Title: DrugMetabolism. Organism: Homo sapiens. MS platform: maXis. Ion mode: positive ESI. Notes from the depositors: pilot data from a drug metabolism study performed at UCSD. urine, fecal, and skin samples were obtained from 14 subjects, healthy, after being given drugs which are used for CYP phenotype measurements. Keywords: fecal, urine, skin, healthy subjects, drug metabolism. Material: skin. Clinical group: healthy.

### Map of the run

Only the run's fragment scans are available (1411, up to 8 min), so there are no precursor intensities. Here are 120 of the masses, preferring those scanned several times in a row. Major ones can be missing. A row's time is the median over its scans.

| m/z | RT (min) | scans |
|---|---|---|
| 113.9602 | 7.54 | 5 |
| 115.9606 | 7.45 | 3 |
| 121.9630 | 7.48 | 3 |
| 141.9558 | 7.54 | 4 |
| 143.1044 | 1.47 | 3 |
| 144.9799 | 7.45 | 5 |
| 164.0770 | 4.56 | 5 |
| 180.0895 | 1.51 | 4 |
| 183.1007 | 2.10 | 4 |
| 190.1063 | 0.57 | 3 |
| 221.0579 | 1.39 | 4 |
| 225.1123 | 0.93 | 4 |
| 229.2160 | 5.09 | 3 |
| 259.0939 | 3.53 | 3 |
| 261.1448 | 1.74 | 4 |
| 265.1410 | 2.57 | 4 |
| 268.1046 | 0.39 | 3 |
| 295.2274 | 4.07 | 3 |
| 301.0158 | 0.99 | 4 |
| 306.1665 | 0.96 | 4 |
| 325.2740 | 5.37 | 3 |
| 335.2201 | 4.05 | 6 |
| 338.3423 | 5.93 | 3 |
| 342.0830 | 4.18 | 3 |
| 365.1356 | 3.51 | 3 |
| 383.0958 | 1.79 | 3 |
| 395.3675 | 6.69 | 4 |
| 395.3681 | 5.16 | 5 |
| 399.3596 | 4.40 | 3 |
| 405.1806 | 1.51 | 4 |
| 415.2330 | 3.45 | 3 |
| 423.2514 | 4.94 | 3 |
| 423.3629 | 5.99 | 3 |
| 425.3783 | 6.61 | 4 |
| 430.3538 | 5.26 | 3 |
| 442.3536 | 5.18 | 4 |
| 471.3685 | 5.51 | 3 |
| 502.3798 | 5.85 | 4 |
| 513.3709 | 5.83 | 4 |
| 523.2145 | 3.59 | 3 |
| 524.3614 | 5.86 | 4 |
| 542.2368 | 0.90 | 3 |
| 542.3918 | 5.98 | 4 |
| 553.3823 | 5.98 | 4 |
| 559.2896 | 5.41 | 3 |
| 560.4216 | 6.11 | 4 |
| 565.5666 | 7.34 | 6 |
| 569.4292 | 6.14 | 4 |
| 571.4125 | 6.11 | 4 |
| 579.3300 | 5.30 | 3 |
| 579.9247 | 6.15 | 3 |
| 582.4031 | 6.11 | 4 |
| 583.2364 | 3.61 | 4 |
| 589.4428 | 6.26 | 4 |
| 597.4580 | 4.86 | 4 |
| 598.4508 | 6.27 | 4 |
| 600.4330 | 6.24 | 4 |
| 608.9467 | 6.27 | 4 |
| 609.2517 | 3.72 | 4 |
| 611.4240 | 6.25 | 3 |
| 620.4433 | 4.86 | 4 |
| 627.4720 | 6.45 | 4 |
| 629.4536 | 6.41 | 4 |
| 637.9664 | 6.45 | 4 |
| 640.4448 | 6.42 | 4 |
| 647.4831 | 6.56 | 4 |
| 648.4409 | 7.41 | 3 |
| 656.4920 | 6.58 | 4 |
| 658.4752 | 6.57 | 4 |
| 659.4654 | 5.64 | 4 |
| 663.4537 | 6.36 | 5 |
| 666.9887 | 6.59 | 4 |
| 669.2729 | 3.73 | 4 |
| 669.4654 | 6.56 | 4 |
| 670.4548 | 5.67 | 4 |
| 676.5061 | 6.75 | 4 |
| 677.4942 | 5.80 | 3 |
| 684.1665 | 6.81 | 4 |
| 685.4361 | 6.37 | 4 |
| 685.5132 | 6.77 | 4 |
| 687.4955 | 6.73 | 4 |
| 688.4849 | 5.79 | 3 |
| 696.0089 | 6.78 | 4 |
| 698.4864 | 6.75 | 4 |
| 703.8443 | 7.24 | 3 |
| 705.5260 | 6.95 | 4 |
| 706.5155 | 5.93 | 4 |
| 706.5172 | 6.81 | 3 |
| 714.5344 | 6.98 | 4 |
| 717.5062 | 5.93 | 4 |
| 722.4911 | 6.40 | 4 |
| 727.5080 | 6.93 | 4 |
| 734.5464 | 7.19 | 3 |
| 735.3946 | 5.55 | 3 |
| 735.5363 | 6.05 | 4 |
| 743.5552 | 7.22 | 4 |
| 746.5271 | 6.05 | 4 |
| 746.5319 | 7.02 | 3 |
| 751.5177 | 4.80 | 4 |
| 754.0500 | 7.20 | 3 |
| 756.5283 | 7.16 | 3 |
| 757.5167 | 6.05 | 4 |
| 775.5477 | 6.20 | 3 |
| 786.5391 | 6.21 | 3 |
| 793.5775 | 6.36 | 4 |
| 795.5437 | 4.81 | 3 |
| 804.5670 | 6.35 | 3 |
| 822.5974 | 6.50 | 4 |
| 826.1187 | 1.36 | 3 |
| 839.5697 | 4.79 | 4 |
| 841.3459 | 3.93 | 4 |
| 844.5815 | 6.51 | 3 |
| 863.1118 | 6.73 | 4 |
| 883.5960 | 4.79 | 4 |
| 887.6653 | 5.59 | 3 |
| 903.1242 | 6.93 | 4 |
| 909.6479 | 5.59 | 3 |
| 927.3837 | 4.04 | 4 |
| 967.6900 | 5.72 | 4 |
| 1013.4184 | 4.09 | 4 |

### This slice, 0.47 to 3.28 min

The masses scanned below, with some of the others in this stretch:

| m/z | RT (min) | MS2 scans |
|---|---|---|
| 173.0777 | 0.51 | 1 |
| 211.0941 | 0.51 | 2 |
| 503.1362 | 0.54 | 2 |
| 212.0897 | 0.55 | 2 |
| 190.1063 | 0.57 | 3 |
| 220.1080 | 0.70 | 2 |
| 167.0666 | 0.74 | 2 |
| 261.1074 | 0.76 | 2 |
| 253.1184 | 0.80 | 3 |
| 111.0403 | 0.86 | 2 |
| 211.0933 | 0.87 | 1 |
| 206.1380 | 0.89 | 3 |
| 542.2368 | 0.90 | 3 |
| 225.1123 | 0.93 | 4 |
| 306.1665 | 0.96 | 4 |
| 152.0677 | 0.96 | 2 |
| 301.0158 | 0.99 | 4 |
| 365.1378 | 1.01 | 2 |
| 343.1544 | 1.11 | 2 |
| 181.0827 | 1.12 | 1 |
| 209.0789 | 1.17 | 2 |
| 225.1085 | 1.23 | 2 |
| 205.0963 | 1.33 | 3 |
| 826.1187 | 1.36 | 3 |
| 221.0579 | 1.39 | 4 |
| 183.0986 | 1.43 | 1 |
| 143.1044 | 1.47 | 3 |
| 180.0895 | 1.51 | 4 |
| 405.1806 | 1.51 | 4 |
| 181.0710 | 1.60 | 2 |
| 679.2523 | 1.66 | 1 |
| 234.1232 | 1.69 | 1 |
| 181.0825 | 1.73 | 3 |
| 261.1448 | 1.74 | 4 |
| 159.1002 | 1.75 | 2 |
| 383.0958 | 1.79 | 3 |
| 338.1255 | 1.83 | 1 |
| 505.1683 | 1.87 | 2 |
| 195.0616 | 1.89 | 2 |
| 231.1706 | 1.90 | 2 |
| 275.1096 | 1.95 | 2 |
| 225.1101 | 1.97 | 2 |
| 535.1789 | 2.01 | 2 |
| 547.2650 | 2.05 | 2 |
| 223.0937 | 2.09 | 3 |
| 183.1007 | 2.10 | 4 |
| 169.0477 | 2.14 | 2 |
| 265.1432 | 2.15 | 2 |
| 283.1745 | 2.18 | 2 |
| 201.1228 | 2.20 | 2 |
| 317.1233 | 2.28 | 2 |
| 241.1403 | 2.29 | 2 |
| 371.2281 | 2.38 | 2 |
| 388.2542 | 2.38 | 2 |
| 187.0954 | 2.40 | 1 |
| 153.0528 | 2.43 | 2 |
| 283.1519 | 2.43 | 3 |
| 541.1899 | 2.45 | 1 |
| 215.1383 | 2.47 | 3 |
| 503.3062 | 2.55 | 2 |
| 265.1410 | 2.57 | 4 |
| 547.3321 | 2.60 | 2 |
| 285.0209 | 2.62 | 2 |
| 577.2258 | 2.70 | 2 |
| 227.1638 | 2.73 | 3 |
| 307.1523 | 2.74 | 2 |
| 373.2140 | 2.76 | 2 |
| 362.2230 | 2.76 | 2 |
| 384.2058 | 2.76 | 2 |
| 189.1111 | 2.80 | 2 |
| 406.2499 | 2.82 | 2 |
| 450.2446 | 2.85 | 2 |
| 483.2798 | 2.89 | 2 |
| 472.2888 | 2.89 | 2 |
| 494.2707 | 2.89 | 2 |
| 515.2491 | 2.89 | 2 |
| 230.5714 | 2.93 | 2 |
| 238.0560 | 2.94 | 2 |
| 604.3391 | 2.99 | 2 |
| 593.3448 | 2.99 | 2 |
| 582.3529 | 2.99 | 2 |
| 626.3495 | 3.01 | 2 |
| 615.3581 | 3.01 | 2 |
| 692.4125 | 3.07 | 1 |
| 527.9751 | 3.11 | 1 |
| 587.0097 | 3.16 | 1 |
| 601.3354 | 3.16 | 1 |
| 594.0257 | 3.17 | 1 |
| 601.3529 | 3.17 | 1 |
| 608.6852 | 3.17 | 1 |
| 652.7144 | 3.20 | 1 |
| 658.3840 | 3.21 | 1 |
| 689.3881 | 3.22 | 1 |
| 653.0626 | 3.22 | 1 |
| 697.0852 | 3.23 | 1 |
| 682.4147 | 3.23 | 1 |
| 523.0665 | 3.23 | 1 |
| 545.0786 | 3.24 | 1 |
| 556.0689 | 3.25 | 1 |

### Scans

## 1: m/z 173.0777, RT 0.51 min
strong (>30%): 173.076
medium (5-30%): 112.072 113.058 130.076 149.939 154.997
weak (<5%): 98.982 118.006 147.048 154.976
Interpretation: Ion formula probably C6H14NaO4+. Another ion of the same compound would help confirm this.

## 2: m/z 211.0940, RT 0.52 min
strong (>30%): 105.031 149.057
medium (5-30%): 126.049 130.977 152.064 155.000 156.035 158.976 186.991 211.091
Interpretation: Ion formula probably C9H16NaO4+.
Peak formulas, by exact mass:
105.031: C5H6NaO+ (loss of C4H10O3)
149.057: C7H10NaO2+ (loss of C2H6O2)
211.091: precursor
Chance of each structure for C9H16O4 [M+Na]+:
Butyl ethyl malonate, CCCCOC(=O)CC(=O)OCC 0.10
something else 0.90

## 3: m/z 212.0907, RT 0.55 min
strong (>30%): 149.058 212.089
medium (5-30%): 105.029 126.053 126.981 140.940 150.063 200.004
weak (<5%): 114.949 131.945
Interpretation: Likely formula C10H10O4 ([M+NH4]+, ion C10H14NO4+).
Peak formulas, by exact mass:
149.058: C9H9O2+ (loss of CH5NO2)
212.089: precursor
Chance of each structure for C10H10O4 [M+NH4]+:
2-formyloxyethyl benzoate, O=COCCOC(=O)c1ccccc1 (in silico) 0.19
something else 0.81

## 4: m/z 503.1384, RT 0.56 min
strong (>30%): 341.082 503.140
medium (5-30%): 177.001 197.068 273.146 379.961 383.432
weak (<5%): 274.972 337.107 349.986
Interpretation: Losses from the precursor: C6H10O5 to 341.082.

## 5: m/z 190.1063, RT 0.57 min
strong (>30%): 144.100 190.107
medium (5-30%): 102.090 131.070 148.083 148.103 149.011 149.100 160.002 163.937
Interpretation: Ion formula probably C8H16NO4+. Likely class: Carboxylic acids and derivatives.
Peak formulas, by exact mass:
102.090: C5H12NO+ (loss of C3H4O3)
131.070: C6H11O3+ (loss of C2H5NO)
144.100: C7H14NO2+ (loss of CH2O2)
190.107: precursor

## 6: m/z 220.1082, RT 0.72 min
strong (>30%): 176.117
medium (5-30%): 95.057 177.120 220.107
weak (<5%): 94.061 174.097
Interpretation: Ion formula probably C11H14N3O2+. The call may need more than this one scan.
Peak formulas, by exact mass:
176.117: C10H14N3+ (loss of CO2)
220.107: precursor

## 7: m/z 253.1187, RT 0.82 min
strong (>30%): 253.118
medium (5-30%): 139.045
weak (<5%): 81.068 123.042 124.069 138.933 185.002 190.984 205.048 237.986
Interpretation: Ion formula probably C12H17N2O4+. This scan alone may not settle the call.

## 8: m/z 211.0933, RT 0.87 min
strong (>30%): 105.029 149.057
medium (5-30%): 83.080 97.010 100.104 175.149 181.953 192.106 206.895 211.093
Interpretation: Ion formula probably C9H16NaO4+. This scan alone may not settle the call.
Peak formulas, by exact mass:
105.029: C5H6NaO+ (loss of C4H10O3)
211.093: precursor

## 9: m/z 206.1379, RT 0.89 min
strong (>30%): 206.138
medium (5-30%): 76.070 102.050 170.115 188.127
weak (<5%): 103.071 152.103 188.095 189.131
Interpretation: Composition C9H20NO4+; not identified further.
Peak formulas, by exact mass:
170.115: C9H16NO2+ (loss of 2 H2O)
188.127: C9H18NO3+ (loss of H2O)
206.138: precursor

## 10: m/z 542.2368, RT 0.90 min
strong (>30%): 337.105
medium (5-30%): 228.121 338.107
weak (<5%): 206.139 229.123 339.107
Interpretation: Tentative formulas, best first: C27H37NNaO9+, score 0.11.

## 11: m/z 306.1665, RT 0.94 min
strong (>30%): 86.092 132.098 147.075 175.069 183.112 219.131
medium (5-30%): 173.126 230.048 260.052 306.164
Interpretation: Ion formula probably C12H24N3O6+.
Peak formulas, by exact mass:
147.075: C5H11N2O3+ (loss of C7H13NO3)
173.126: C8H17N2O2+ (loss of C4H7NO4)
175.069: C6H11N2O4+ (loss of C6H13NO2)
183.112: C9H15N2O2+ (loss of C3H9NO4)
219.131: C9H19N2O4+ (loss of C3H5NO2)
306.164: precursor
Chance of each structure for C12H23N3O6 [M+H]+:
Ser-Ser-Ile, CCC(C)C(NC(=O)C(CO)NC(=O)C(N)CO)C(=O)O 0.19
Ser-Ser-Leu, CC(C)CC(NC(=O)C(CO)NC(=O)C(N)CO)C(=O)O 0.11
Leu-Ser-Ser, CC(C)CC(N)C(=O)NC(CO)C(=O)NC(CO)C(=O)O 0.10
something else 0.60

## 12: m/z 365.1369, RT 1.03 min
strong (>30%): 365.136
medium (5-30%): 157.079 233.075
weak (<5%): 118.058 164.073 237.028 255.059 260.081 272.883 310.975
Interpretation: Composition C20H22NaO5+; not identified further. Another ion of the same compound would help confirm this.

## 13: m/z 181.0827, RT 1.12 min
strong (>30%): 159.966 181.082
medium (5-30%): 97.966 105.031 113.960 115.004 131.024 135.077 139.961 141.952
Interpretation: Composition C8H14NaO3+; not identified further. Another ion of the same compound would help confirm this.

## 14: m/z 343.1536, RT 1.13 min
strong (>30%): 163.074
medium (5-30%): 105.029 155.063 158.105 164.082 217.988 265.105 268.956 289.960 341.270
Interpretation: [M+H]+ of C20H22O5, probably Di(propylene glycol) dibenzoate, CC(COCC(C)OC(=O)c1ccccc1)OC(=O)c1ccccc1.
Peak formulas, by exact mass:
163.074: C10H11O2+ (loss of C10H12O3)
265.105: C14H17O5+ (loss of C6H6)
Chance of each structure for C20H22O5 [M+H]+:
Di(propylene glycol) dibenzoate, CC(COCC(C)OC(=O)c1ccccc1)OC(=O)c1ccccc1 0.79
2-(2-benzoyloxypropoxy)propyl benzoate, CC(COC(=O)c1ccccc1)OCC(C)OC(=O)c1ccccc1 0.06
something else 0.15

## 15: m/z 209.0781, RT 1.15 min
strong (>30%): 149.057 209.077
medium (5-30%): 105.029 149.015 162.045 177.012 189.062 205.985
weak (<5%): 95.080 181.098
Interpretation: Ion formula probably C9H14NaO4+.
Peak formulas, by exact mass:
105.029: C5H6NaO+ (loss of C4H8O3)
149.057: C7H10NaO2+ (loss of C2H4O2)
209.077: precursor

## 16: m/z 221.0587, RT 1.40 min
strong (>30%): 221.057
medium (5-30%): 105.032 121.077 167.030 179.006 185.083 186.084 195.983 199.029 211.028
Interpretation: Composition C10H10ClN4+; not identified further. This scan alone may not settle the call.

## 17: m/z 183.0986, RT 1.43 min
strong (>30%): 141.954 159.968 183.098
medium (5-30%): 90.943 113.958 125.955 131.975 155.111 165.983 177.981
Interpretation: Reads as inorganic or metal-containing ion.

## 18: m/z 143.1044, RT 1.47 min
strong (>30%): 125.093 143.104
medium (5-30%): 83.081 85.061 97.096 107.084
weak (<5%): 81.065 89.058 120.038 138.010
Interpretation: Ion formula probably C6H16NaO2+. Another ion of the same compound would help confirm this.
Peak formulas, by exact mass:
125.093: C6H14NaO+ (loss of H2O)
143.104: precursor

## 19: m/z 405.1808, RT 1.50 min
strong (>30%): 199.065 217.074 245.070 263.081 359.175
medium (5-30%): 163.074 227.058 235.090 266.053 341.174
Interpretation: Ion formula probably C24H25N2O4+. This scan alone may not settle the call.
Peak formulas, by exact mass:
163.074: C10H11O2+
217.074: C15H9N2+ (loss of C9H16O4)
245.070: C16H9N2O+ (loss of C8H16O3)
263.081: C16H11N2O2+ (loss of C8H14O2)
359.175: C23H23N2O2+ (loss of CH2O2)

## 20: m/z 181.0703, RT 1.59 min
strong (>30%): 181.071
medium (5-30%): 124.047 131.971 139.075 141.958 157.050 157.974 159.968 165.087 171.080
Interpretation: Composition C7H9N4O2+; not identified further. This scan alone may not settle the call.

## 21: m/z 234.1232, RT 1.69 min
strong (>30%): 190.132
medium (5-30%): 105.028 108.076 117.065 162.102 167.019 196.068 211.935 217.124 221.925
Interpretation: Tentative formulas, best first: C12H16N3O2+, score 0.20. Losses from the precursor: CO2 to 190.132.

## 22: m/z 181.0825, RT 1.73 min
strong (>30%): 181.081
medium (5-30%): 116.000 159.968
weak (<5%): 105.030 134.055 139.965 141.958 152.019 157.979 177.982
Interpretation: Reads as inorganic or metal-containing ion. This scan alone may not settle the call.

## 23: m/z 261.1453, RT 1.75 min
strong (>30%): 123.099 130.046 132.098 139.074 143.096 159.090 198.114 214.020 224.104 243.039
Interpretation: Composition C11H21N2O5+; not identified further. This scan alone may not settle the call.

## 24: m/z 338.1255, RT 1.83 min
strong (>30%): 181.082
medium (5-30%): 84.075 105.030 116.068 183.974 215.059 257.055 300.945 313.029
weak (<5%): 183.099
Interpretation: Not annotated.

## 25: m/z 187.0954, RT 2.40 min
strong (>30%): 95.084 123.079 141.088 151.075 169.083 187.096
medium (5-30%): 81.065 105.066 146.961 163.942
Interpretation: Likely formula C9H14O4 ([M+H]+, ion C9H15O4+).
Peak formulas, by exact mass:
95.084: C7H11+ (loss of C2H4O4)
123.079: C8H11O+ (loss of CH2O2 + H2O)
151.075: C9H11O2+ (loss of 2 H2O)
187.096: precursor
Chance of each structure for C9H14O4 [M+H]+:
3-(7-oxooxepan-2-yl)propanoic acid, O=C(O)CCC1CCCCC(=O)O1 0.06
something else 0.94

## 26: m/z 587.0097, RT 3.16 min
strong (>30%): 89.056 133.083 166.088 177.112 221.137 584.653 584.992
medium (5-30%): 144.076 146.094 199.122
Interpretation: Not annotated.

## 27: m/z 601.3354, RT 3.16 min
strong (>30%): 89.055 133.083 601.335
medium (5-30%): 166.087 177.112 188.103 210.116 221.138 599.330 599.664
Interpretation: Ion formula probably C32H50NaO9+. Another ion of the same compound would help confirm this.

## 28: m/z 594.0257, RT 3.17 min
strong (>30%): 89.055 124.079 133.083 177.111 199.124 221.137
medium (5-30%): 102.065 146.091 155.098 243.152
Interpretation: No annotation.

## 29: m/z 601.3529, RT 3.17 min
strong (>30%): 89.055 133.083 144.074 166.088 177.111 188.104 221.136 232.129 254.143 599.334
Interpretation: No annotation.

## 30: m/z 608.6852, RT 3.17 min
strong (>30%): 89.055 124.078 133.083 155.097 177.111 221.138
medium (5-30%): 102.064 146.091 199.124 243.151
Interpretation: Low-mass fragments fit 102.064 C3H8N3O+.

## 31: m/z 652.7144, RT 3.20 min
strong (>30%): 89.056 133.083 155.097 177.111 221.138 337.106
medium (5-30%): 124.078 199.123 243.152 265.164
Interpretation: No confident match or formula.

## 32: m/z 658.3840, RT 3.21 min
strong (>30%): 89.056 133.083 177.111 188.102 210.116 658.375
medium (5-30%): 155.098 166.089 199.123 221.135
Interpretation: No annotation.

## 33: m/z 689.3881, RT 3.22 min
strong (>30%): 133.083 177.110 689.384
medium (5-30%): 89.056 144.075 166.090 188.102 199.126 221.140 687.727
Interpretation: Low-mass fragments fit 144.075 C5H10N3O2+.

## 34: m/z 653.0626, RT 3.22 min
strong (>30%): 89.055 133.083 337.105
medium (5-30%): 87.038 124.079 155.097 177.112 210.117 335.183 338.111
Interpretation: No confident match or formula.

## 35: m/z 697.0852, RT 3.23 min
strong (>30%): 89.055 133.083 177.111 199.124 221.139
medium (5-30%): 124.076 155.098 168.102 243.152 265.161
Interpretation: Unknown.

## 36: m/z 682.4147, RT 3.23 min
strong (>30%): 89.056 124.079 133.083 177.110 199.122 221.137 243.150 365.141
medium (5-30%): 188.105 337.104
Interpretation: Ion formula probably C29H64NO16+. The call may need more than this one scan. Some main peaks are unassigned, so the spectrum may be mixed.

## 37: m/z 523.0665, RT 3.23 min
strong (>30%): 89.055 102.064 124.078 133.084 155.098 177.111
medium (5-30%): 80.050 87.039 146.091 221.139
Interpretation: Low-mass fragments fit 102.064 C3H8N3O+, 80.050 C5H6N+.

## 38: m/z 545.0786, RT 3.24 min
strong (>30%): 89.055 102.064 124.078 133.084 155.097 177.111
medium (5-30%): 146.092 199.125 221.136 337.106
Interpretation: Not annotated.

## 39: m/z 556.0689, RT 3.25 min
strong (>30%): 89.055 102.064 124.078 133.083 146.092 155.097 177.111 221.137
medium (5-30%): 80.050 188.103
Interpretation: Low-mass fragments fit 102.064 C3H8N3O+, 80.050 C5H6N+.

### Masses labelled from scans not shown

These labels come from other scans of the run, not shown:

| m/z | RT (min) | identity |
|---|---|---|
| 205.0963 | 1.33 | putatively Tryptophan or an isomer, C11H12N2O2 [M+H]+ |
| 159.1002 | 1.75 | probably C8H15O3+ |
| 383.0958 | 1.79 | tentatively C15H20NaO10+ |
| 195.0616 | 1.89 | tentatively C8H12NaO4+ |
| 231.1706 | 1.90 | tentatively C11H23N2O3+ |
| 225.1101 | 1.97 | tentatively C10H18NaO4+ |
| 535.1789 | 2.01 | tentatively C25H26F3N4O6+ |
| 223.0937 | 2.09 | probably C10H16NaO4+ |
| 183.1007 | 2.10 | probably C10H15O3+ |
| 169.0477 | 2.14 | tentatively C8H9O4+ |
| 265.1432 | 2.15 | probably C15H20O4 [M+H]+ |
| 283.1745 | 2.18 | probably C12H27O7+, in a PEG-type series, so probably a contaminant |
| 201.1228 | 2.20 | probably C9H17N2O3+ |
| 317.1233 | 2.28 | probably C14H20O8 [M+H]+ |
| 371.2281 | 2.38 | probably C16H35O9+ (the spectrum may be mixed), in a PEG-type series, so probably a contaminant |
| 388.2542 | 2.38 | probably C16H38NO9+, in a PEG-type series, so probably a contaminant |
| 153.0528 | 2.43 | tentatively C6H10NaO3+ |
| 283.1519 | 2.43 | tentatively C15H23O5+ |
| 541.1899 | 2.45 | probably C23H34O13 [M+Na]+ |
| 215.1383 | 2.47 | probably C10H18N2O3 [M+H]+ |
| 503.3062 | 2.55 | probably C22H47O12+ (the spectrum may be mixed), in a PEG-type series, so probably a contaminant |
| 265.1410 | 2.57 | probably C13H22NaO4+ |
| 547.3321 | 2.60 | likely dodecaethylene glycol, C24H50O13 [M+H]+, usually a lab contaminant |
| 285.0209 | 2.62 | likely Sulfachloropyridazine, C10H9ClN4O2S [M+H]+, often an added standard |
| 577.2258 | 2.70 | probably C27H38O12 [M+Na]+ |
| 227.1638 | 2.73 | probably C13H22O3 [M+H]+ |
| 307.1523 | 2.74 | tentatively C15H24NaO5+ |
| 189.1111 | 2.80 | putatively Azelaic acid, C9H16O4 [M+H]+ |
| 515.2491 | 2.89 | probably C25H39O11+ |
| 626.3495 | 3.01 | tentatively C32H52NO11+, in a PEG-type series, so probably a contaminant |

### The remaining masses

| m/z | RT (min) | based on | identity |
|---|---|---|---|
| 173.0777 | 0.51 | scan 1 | tentatively C6H14NaO4+ |
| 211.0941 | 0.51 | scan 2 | tentatively C9H16NaO4+ |
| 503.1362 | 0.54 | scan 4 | unknown |
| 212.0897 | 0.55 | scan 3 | probably C10H10O4 [M+NH4]+ |
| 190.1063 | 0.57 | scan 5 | tentatively C8H16NO4+ |
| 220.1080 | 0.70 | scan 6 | tentatively C11H14N3O2+ |
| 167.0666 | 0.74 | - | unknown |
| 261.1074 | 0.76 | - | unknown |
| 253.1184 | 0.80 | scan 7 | tentatively C12H17N2O4+ |
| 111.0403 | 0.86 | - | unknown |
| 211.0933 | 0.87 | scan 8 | tentatively C9H16NaO4+ |
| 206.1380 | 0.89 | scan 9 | C9H20NO4+ |
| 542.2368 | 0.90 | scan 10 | unknown |
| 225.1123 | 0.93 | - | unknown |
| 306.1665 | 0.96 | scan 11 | tentatively C12H24N3O6+ |
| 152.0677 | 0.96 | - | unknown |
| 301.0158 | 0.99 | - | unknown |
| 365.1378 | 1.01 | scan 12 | probably C20H22NaO5+ |
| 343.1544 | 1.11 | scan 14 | likely Di(propylene glycol) dibenzoate, C20H22O5 [M+H]+, usually a lab contaminant |
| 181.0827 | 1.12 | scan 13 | probably C8H14NaO3+ |
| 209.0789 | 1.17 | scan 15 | tentatively C9H14NaO4+ |
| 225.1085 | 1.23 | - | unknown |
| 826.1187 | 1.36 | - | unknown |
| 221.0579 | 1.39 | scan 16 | probably C10H10ClN4+ |
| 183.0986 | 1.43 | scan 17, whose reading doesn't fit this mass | unknown |
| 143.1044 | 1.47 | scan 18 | tentatively C6H16NaO2+ |
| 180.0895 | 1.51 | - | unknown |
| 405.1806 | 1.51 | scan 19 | tentatively C24H25N2O4+ |
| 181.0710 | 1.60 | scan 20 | probably C7H9N4O2+ |
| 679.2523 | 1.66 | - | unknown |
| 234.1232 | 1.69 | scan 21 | unknown |
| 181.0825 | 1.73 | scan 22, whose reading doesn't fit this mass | unknown |
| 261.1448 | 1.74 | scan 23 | probably C11H21N2O5+ |
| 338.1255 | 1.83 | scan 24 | unknown |
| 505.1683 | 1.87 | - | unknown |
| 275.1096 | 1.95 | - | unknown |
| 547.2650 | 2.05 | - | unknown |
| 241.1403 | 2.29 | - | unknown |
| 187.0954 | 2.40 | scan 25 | probably C9H14O4 [M+H]+ |
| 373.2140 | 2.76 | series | probably a PEG-type polymer or detergent, in a series 44.026 Da apart in neutral mass |
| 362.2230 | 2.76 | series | probably a PEG-type polymer or detergent, in a series 44.026 Da apart in neutral mass |
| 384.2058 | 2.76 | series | probably a PEG-type polymer or detergent, in a series 44.026 Da apart in neutral mass |
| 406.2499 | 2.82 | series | probably a PEG-type polymer or detergent, in a series 44.026 Da apart in neutral mass |
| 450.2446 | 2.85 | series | probably a PEG-type polymer or detergent, in a series 44.026 Da apart in neutral mass |
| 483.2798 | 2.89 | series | probably a PEG-type polymer or detergent, in a series 44.026 Da apart in neutral mass |
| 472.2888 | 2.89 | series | probably a PEG-type polymer or detergent, in a series 44.026 Da apart in neutral mass |
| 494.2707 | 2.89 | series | probably a PEG-type polymer or detergent, in a series 44.026 Da apart in neutral mass |
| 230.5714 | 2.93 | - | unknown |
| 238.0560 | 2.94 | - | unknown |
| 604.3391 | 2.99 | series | probably a PEG-type polymer or detergent, in a series 44.026 Da apart in neutral mass |
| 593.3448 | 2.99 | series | probably a PEG-type polymer or detergent, in a series 44.026 Da apart in neutral mass |
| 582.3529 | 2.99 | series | probably a PEG-type polymer or detergent, in a series 44.026 Da apart in neutral mass |
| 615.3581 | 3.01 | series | probably a PEG-type polymer or detergent, in a series 44.026 Da apart in neutral mass |
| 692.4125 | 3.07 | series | probably a PEG-type polymer or detergent, in a series 44.026 Da apart in neutral mass |
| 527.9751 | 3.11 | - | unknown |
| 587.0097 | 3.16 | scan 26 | unknown |
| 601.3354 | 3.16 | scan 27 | tentatively C32H50NaO9+ |
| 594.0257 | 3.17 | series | probably a PEG-type polymer or detergent, in a series 44.026 Da apart in neutral mass |
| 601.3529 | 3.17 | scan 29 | unknown |
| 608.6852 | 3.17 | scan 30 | unknown |
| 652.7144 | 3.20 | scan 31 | unknown |
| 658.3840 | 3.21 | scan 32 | unknown |
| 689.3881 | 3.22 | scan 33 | unknown |
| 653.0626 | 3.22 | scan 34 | unknown |
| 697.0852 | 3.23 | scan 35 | unknown |
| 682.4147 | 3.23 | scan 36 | tentatively C29H64NO16+ (the spectrum may be mixed) |
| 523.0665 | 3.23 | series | probably a PEG-type polymer or detergent, in a series 44.026 Da apart in neutral mass |
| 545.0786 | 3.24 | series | probably a PEG-type polymer or detergent, in a series 44.026 Da apart in neutral mass |
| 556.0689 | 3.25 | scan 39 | unknown |